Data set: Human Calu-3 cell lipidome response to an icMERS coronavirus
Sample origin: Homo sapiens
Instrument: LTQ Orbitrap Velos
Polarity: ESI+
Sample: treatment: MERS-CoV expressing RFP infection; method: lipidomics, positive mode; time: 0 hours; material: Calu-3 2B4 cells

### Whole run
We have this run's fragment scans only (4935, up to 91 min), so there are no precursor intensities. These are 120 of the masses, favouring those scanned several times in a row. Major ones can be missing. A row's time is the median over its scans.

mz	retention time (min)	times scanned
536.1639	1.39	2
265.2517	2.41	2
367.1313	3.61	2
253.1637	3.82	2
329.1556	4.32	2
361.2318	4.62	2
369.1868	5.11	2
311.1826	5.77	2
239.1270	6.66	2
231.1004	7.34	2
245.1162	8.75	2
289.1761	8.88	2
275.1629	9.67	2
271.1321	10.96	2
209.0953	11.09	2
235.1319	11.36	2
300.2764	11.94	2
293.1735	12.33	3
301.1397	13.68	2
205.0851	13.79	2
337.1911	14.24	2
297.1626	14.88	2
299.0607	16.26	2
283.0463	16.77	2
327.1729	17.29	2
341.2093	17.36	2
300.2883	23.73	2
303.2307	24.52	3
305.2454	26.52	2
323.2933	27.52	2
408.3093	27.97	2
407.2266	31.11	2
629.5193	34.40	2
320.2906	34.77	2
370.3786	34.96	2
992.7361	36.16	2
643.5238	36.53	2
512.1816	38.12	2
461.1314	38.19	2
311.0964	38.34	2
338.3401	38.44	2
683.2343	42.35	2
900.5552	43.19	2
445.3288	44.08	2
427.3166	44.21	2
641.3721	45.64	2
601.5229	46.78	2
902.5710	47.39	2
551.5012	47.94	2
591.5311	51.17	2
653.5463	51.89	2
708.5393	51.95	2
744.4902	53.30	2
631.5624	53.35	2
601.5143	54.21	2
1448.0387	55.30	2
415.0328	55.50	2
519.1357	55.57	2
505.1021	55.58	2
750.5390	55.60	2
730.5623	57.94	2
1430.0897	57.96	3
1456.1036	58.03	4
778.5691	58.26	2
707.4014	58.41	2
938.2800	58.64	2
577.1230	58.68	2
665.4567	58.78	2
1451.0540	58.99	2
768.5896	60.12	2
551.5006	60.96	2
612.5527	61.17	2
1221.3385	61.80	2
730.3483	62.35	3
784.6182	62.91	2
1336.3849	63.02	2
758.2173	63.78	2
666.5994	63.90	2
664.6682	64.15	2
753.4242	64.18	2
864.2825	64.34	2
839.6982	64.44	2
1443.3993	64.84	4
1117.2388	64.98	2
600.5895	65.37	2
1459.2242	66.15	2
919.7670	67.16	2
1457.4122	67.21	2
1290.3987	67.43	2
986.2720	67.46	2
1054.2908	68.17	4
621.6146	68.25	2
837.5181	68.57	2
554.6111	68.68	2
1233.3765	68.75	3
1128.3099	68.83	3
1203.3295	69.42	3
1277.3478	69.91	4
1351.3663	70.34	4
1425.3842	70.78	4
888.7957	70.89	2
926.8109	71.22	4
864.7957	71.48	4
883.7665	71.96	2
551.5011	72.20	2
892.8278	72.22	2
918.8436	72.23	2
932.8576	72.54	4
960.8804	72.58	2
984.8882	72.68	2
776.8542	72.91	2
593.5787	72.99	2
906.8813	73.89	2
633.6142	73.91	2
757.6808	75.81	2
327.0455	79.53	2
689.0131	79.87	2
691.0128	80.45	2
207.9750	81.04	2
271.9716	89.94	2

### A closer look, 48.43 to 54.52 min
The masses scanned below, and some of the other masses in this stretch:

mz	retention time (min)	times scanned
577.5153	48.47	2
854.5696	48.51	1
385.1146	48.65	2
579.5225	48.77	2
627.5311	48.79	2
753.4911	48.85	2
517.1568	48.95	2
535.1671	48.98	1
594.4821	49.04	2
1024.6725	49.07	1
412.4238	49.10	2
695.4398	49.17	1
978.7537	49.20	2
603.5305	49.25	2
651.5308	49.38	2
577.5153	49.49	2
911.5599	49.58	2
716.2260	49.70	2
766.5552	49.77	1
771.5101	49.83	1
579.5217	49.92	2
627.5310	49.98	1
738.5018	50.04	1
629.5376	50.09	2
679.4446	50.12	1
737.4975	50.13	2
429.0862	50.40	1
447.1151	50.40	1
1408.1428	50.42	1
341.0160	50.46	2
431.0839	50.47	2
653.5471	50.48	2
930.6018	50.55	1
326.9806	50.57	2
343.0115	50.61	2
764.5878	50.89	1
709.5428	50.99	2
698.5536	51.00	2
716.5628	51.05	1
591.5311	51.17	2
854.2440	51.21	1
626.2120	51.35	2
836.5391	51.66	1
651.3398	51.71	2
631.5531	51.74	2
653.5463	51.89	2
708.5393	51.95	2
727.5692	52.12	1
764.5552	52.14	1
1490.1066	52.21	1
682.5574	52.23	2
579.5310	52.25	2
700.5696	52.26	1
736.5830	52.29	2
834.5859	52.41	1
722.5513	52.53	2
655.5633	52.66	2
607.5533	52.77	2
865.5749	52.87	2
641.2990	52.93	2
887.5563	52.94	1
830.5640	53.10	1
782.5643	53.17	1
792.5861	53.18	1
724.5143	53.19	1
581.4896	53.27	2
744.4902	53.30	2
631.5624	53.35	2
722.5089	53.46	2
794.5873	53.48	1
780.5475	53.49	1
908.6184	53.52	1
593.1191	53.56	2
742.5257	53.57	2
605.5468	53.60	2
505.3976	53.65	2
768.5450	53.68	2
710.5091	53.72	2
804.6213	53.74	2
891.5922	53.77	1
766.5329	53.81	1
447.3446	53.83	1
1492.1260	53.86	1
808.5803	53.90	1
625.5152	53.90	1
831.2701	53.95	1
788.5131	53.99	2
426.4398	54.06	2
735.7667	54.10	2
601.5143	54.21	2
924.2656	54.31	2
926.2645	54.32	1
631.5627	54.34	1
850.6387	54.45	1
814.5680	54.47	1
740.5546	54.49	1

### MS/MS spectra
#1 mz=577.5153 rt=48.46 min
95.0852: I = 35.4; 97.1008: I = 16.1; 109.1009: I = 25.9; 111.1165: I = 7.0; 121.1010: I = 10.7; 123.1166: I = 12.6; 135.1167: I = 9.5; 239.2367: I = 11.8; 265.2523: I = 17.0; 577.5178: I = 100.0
Composition C37H69O4+; not identified further. (p = 1.00). Class: Glycerolipids.
Peaks:
95.0852 = C7H11+
97.1008 = C7H13+
109.1009 = C8H13+
111.1165 = C8H15+
121.1010 = C9H13+
123.1166 = C9H15+
135.1167 = C10H15+
239.2367 = C16H31O+
265.2523 = C18H33O+
577.5178 = C37H69O4+ (precursor)

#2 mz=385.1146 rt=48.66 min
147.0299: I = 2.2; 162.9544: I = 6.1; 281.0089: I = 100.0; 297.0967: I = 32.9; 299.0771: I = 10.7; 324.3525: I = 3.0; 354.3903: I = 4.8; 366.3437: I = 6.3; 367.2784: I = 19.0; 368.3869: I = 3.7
Likely siloxane background ion. This scan alone may not settle the call. (p = 0.93)

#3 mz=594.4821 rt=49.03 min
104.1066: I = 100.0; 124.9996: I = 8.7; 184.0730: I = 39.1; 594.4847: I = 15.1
Composition C32H69NO6P+; not identified further. (p = 1.00). Class: Glycerophospholipids.
Peaks:
104.1066 = C5H14NO+
124.9996 = C2H6O4P+
184.0730 = C5H15NO4P+
594.4847 = C32H69NO6P+ (precursor)

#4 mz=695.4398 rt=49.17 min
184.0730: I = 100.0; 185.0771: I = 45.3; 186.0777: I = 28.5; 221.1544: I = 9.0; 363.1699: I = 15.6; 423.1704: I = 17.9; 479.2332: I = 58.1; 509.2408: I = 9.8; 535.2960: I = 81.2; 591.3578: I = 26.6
Not annotated.

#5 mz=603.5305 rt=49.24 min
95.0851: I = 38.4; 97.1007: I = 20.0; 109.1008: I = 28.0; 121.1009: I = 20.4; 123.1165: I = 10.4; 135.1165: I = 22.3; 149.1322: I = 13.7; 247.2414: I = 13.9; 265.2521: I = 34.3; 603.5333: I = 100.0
Likely formula C39H72O5 ([M+H-H2O]+, ion C39H71O4+). (p = 0.96). Class: Glycerolipids.
Peaks:
95.0851 = C7H11+
97.1007 = C7H13+
109.1008 = C8H13+
121.1009 = C9H13+
123.1165 = C9H15+
135.1165 = C10H15+
149.1322 = C11H17+
247.2414 = C18H31+
265.2521 = C18H33O+
603.5333 = C39H71O4+ (precursor)

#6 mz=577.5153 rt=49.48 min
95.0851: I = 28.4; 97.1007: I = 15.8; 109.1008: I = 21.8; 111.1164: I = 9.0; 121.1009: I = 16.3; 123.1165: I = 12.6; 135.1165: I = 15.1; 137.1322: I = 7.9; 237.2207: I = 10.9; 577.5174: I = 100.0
Composition C37H69O4+; not identified further. (p = 1.00).
Peaks:
95.0851 = C7H11+
97.1007 = C7H13+
109.1008 = C8H13+
111.1164 = C8H15+
121.1009 = C9H13+
123.1165 = C9H15+
135.1165 = C10H15+
137.1322 = C10H17+
237.2207 = C16H29O+
577.5174 = C37H69O4+ (precursor)

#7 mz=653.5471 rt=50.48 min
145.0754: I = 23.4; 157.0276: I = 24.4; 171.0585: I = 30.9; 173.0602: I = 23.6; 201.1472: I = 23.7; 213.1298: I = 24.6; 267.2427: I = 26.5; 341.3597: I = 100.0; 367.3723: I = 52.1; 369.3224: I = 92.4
Composition C43H73O4+; not identified further. This scan alone may not settle the call. Much of the strong signal is not assigned to this ion.

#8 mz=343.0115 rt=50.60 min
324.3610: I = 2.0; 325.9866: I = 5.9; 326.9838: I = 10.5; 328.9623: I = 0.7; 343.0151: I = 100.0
Likely inorganic or metal-containing ion. (p = 0.80)

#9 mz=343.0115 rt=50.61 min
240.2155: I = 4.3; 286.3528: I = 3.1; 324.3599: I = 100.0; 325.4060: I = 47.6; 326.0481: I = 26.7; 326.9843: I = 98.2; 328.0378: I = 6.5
Likely inorganic or metal-containing ion. This scan alone may not settle the call. (p = 0.77)

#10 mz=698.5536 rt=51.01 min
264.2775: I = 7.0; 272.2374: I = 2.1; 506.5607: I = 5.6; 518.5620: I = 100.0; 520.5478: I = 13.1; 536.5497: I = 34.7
Likely inorganic or metal-containing ion. (p = 0.80)

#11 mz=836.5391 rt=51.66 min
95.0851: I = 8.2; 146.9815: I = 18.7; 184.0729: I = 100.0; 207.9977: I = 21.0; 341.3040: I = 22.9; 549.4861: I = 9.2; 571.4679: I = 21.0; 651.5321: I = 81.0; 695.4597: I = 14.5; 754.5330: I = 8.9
Likely formula C46H78NO10P ([M+H]+, ion C46H79NO10P+). (p = 0.95).
Peaks:
95.0851 = C7H11+
184.0729 = C5H15NO4P+
341.3040 = C21H41O3+
549.4861 = C35H65O4+

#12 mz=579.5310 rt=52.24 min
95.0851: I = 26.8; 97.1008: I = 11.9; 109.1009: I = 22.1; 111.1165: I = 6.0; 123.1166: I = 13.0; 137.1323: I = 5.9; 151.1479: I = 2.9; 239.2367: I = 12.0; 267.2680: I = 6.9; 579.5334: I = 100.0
Composition C37H71O4+; not identified further. (p = 1.00). Class: Glycerolipids.
Peaks:
95.0851 = C7H11+
97.1008 = C7H13+
109.1009 = C8H13+
111.1165 = C8H15+
123.1166 = C9H15+
137.1323 = C10H17+
151.1479 = C11H19+
239.2367 = C16H31O+
267.2680 = C18H35O+
579.5334 = C37H71O4+ (precursor)

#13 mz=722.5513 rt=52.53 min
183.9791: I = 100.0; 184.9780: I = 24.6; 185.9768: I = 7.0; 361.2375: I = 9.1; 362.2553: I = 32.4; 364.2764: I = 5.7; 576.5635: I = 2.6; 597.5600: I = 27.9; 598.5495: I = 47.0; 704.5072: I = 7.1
Composition C40H77NNaO8+; not identified further. This ion alone may not settle the call.

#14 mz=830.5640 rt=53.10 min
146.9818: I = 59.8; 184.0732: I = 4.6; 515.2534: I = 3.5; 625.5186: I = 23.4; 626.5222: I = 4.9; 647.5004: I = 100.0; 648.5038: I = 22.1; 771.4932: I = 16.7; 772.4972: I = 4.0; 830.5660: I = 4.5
Likely formula C46H82NO8P ([M+Na]+, ion C46H82NNaO8P+). (p = 0.78). Class: Glycerophospholipids.
Peaks:
146.9818 = C2H5NaO4P+
771.4932 = C43H73NaO8P+ (loss of C3H9N)
830.5660 = C46H82NNaO8P+ (precursor)

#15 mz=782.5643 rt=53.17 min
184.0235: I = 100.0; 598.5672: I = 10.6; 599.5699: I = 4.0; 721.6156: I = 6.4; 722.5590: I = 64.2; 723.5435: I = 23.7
Likely the lipid PC 36:4 (C44H80NO8P, [M+H]+). This scan alone may not settle the call. (p = 0.79).
Peaks:
184.0235 = C7H6NO5+
722.5590 = C43H79O6P+•

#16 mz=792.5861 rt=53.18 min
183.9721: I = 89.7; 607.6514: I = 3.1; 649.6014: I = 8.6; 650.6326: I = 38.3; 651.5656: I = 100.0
Best ion formula, uncertain: C46H83NO7P+. This scan alone may not settle the call. Much of the strong signal is not assigned to this ion.

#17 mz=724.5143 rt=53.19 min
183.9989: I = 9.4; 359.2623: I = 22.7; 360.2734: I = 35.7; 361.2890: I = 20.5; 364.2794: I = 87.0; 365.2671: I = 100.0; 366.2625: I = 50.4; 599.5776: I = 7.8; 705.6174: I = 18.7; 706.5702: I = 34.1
Best ion formula, uncertain: C41H73NO7P+. The selected precursor is its M+2 isotope peak.

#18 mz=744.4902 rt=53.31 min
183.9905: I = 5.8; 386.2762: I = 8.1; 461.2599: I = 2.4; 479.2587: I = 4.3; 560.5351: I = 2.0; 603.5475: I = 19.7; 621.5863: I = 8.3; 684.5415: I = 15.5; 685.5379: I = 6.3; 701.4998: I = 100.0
Composition C41H72NNaO7P+; not identified further. This scan alone may not settle the call. Much of the strong signal is not assigned to this ion.

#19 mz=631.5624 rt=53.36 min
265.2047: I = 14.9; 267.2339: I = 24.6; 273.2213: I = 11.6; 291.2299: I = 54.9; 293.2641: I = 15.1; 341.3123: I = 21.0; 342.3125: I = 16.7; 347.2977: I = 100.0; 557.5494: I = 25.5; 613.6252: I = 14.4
Composition C41H75O4+; not identified further. This scan alone may not settle the call.

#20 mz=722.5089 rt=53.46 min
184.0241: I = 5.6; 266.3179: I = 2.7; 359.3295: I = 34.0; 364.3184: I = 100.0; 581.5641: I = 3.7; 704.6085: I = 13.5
Composition C41H73NO7P+; not identified further. This scan alone may not settle the call.

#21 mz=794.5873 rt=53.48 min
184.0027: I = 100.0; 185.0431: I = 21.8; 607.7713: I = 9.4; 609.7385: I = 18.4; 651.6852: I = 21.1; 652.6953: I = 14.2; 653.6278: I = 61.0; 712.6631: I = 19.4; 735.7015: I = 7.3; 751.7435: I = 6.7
Best ion formula, uncertain: C42H85NO10P+. This scan alone may not settle the call. (p = 0.72)

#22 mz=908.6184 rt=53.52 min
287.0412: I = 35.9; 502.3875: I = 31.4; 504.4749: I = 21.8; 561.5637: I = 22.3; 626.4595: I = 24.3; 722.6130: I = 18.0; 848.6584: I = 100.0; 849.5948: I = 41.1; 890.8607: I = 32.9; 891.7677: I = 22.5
Best ion formula, uncertain: C47H91NO13P+. This scan alone may not settle the call.

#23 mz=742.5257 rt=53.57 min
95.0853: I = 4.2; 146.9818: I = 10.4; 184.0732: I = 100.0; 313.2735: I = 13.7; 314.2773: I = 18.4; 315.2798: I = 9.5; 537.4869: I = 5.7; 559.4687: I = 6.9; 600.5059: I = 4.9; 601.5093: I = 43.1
Best ion formula, uncertain: C41H75NO8P+. The selected precursor is its M+2 isotope peak. (p = 0.52)

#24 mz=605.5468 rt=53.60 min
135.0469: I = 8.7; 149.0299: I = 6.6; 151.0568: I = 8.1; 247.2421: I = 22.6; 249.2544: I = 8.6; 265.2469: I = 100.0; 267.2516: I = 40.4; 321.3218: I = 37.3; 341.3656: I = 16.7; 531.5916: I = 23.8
Best ion formula, uncertain: C39H73O4+.

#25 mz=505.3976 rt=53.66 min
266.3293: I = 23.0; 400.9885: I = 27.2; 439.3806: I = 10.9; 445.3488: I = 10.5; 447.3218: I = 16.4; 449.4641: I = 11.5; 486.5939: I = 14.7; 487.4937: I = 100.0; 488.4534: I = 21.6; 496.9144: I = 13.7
Best ion formula, uncertain: C30H53N2O4+. This scan alone may not settle the call.

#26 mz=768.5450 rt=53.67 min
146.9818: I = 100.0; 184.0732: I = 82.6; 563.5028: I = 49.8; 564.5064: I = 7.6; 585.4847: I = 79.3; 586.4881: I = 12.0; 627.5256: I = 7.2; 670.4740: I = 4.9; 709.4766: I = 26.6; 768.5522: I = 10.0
Best ion formula, uncertain: C41H80NNaO8P+. (p = 0.74).
Peaks:
146.9818 = C2H5NaO4P+
563.5028 = C36H67O4+
670.4740 = C35H70NNaO7P+ (loss of C6H10O)
709.4766 = C38H71NaO8P+ (loss of C3H9N)
768.5522 = C41H80NNaO8P+ (precursor)

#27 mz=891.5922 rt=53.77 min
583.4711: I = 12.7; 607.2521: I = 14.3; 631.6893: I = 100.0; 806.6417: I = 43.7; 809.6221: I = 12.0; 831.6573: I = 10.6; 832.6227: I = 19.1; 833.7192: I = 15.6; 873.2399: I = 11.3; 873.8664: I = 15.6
Best ion formula, uncertain: C47H88O13P+. This ion alone may not settle the call. Much of the strong signal is not assigned to this ion.

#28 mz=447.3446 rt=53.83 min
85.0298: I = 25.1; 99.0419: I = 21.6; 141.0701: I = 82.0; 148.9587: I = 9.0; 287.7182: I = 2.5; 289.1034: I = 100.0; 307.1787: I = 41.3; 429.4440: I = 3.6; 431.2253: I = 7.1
Best ion formula, uncertain: C28H47O4+. This scan alone may not settle the call. Much of the strong signal is not assigned to this ion.

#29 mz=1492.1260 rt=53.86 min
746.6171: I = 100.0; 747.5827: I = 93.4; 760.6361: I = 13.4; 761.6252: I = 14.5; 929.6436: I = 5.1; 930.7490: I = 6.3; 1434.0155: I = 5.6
Best ion formula, uncertain: C82H161N2O16P2+. This ion alone may not settle the call. Much of the strong signal is not assigned to this ion.

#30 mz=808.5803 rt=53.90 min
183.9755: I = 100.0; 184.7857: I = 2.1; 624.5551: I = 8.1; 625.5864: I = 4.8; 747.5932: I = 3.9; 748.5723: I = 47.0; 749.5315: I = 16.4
Likely formula C46H82NO8P ([M+H]+, ion C46H83NO8P+). This scan alone may not settle the call. (p = 0.80).
Peaks:
624.5551 = C38H74NO5+ (loss of C8H9O3P)
749.5315 = C43H76NO7P+•

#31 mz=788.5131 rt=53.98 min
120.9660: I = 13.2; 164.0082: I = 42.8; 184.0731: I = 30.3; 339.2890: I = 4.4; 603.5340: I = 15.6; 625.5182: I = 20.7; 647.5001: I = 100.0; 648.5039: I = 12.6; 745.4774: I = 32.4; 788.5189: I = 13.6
Best ion formula, uncertain: C43H76NNaO8P+. (p = 0.84).
Peaks:
164.0082 = C2H8NNaO4P+
339.2890 = C21H39O3+
745.4774 = C41H71NaO8P+ (loss of C2H5N)
788.5189 = C43H76NNaO8P+ (precursor)

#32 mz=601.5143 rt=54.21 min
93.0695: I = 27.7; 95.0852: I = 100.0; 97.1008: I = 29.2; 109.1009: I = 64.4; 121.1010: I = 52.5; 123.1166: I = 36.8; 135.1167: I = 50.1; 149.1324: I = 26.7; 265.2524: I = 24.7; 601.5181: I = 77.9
Likely formula C39H70O5 ([M+H-H2O]+, ion C39H69O4+). (p = 0.84).
Peaks:
93.0695 = C7H9+
95.0852 = C7H11+
97.1008 = C7H13+
109.1009 = C8H13+
121.1010 = C9H13+
123.1166 = C9H15+
135.1167 = C10H15+
149.1324 = C11H17+
265.2524 = C18H33O+
601.5181 = C39H69O4+ (precursor)

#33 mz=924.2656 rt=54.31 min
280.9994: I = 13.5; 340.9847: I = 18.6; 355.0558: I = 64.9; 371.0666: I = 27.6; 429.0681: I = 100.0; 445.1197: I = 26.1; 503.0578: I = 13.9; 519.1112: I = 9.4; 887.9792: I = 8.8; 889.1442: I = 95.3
Likely siloxane background ion. This scan alone may not settle the call. (p = 0.93)

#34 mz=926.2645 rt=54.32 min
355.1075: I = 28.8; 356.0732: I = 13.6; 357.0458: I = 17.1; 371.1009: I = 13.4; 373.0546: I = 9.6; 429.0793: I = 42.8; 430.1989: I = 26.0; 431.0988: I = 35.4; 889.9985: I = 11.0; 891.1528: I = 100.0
Likely siloxane background ion. This scan alone may not settle the call. (p = 0.93)

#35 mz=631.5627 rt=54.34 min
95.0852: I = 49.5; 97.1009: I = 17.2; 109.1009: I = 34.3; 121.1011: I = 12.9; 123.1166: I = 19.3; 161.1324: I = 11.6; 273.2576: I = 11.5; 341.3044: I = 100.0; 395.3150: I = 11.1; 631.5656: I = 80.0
Likely formula C41H76O5 ([M+H-H2O]+, ion C41H75O4+). (p = 0.91).
Peaks:
95.0852 = C7H11+
97.1009 = C7H13+
109.1009 = C8H13+
121.1011 = C9H13+
123.1166 = C9H15+
161.1324 = C12H17+
273.2576 = C20H33+
341.3044 = C21H41O3+
395.3150 = C24H43O4+
631.5656 = C41H75O4+ (precursor)

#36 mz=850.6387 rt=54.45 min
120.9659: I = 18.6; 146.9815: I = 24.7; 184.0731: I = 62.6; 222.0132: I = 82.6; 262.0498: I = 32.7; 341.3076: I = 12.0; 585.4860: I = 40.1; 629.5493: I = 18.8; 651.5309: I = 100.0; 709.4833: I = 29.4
Unassigned.

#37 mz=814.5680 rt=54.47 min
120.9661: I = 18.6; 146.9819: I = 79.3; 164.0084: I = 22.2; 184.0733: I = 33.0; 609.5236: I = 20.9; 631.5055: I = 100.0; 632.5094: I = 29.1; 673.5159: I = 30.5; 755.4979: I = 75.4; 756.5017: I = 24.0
Likely the lipid PC O-38:6 (C46H82NO7P, [M+Na]+). (p = 0.79).
Peaks:
146.9819 = C2H5NaO4P+
164.0084 = C2H8NNaO4P+
755.4979 = C43H73NaO7P+ (loss of C3H9N)

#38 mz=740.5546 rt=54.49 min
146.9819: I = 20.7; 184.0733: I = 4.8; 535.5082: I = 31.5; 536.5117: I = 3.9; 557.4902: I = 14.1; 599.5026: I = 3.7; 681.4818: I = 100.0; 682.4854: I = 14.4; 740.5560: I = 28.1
A weak lead: PC O-32:1, C40H80NO7P, [M+Na]+. (p = 0.54).
Peaks:
146.9819 = C2H5NaO4P+
535.5082 = C35H67O3+
681.4818 = C37H71NaO7P+ (loss of C3H9N)
740.5560 = C40H80NNaO7P+ (precursor)

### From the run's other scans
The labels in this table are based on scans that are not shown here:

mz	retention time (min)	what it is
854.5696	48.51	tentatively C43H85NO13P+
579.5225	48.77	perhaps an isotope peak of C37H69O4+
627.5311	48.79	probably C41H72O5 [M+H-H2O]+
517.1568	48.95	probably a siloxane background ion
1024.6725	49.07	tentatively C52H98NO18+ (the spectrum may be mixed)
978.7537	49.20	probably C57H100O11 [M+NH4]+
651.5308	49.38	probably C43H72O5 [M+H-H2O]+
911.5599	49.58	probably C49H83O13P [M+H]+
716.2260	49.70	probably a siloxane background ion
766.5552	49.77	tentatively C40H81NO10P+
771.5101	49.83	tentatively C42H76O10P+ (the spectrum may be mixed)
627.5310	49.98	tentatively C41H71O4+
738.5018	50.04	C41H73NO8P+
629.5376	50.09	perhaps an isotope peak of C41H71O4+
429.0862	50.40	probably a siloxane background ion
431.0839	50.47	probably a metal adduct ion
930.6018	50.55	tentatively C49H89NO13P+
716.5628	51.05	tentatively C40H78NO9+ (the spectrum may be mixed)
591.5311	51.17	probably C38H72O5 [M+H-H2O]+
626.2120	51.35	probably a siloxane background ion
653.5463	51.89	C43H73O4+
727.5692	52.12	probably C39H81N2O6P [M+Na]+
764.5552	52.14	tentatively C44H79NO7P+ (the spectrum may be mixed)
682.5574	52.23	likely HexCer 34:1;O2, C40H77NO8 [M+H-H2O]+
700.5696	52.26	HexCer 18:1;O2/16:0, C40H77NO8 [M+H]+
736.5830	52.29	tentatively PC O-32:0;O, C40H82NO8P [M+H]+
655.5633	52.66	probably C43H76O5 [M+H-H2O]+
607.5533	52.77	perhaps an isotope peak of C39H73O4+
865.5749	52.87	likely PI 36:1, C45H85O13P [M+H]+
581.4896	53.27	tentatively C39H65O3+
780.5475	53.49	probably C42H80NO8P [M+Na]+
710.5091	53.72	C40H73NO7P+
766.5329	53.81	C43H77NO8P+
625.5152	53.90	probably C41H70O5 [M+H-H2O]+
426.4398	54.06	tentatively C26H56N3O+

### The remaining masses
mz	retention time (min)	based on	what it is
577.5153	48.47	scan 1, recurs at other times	C37H69O4+ (perhaps background, or a peak's tail)
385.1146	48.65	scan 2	probably a siloxane background ion
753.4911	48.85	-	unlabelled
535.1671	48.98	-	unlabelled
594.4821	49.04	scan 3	C32H69NO6P+
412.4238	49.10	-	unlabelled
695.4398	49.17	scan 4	unlabelled
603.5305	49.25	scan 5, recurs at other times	probably C39H72O5 [M+H-H2O]+ (perhaps background, or a peak's tail)
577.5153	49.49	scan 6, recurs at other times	C37H69O4+ (perhaps background, or a peak's tail)
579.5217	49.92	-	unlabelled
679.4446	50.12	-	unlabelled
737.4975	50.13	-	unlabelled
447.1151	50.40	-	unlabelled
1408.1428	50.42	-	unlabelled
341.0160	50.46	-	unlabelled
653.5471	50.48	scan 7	probably C43H73O4+ (the spectrum may be mixed)
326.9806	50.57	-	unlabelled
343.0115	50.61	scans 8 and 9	probably an inorganic or metal-containing ion
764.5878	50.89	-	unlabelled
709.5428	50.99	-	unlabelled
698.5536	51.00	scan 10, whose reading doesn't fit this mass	unlabelled
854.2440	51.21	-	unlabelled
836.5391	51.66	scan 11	probably C46H78NO10P [M+H]+
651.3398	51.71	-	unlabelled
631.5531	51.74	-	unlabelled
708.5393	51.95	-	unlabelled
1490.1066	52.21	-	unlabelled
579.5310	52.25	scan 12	C37H71O4+
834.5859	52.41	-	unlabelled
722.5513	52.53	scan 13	probably C40H77NNaO8+
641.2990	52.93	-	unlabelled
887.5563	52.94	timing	probably [M+Na]+ of the molecule that gives 865.5749 (likely PI 36:1)
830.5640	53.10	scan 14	probably C46H82NO8P [M+Na]+
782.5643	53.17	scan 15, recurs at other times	likely PC 36:4, C44H80NO8P [M+H]+ (perhaps background, or a peak's tail)
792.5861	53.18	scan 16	tentatively C46H83NO7P+ (the spectrum may be mixed)
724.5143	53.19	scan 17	perhaps an isotope peak of C41H73NO7P+
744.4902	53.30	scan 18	probably C41H72NNaO7P+ (the spectrum may be mixed)
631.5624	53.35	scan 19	probably C41H75O4+
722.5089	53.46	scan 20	probably C41H73NO7P+
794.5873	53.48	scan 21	tentatively C42H85NO10P+
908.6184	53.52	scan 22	tentatively C47H91NO13P+
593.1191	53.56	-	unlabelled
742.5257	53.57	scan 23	perhaps an isotope peak of C41H75NO8P+
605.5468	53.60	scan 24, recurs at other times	tentatively C39H73O4+ (perhaps background, or a peak's tail)
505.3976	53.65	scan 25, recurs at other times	tentatively C30H53N2O4+ (perhaps background, or a peak's tail)
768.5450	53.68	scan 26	tentatively C41H80NNaO8P+
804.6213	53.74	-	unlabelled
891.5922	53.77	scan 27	tentatively C47H88O13P+ (the spectrum may be mixed)
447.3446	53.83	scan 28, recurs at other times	tentatively C28H47O4+ (the spectrum may be mixed) (perhaps background, or a peak's tail)
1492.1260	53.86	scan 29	tentatively C82H161N2O16P2+ (the spectrum may be mixed)
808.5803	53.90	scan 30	probably C46H82NO8P [M+H]+
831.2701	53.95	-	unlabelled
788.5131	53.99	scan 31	tentatively C43H76NNaO8P+
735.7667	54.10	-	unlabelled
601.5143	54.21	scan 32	probably C39H70O5 [M+H-H2O]+
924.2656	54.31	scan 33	probably a siloxane background ion
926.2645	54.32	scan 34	probably a siloxane background ion
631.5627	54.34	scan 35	probably C41H76O5 [M+H-H2O]+
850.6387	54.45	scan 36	unlabelled
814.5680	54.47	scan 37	likely PC O-38:6, C46H82NO7P [M+Na]+
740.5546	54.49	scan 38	tentatively PC O-32:1, C40H80NO7P [M+Na]+

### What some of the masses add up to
- At 52.87 min, 2 masses probably come from one molecule, likely PI 36:1 (C45H85O13P): 865.5749 [M+H]+ and 887.5563 [M+Na]+.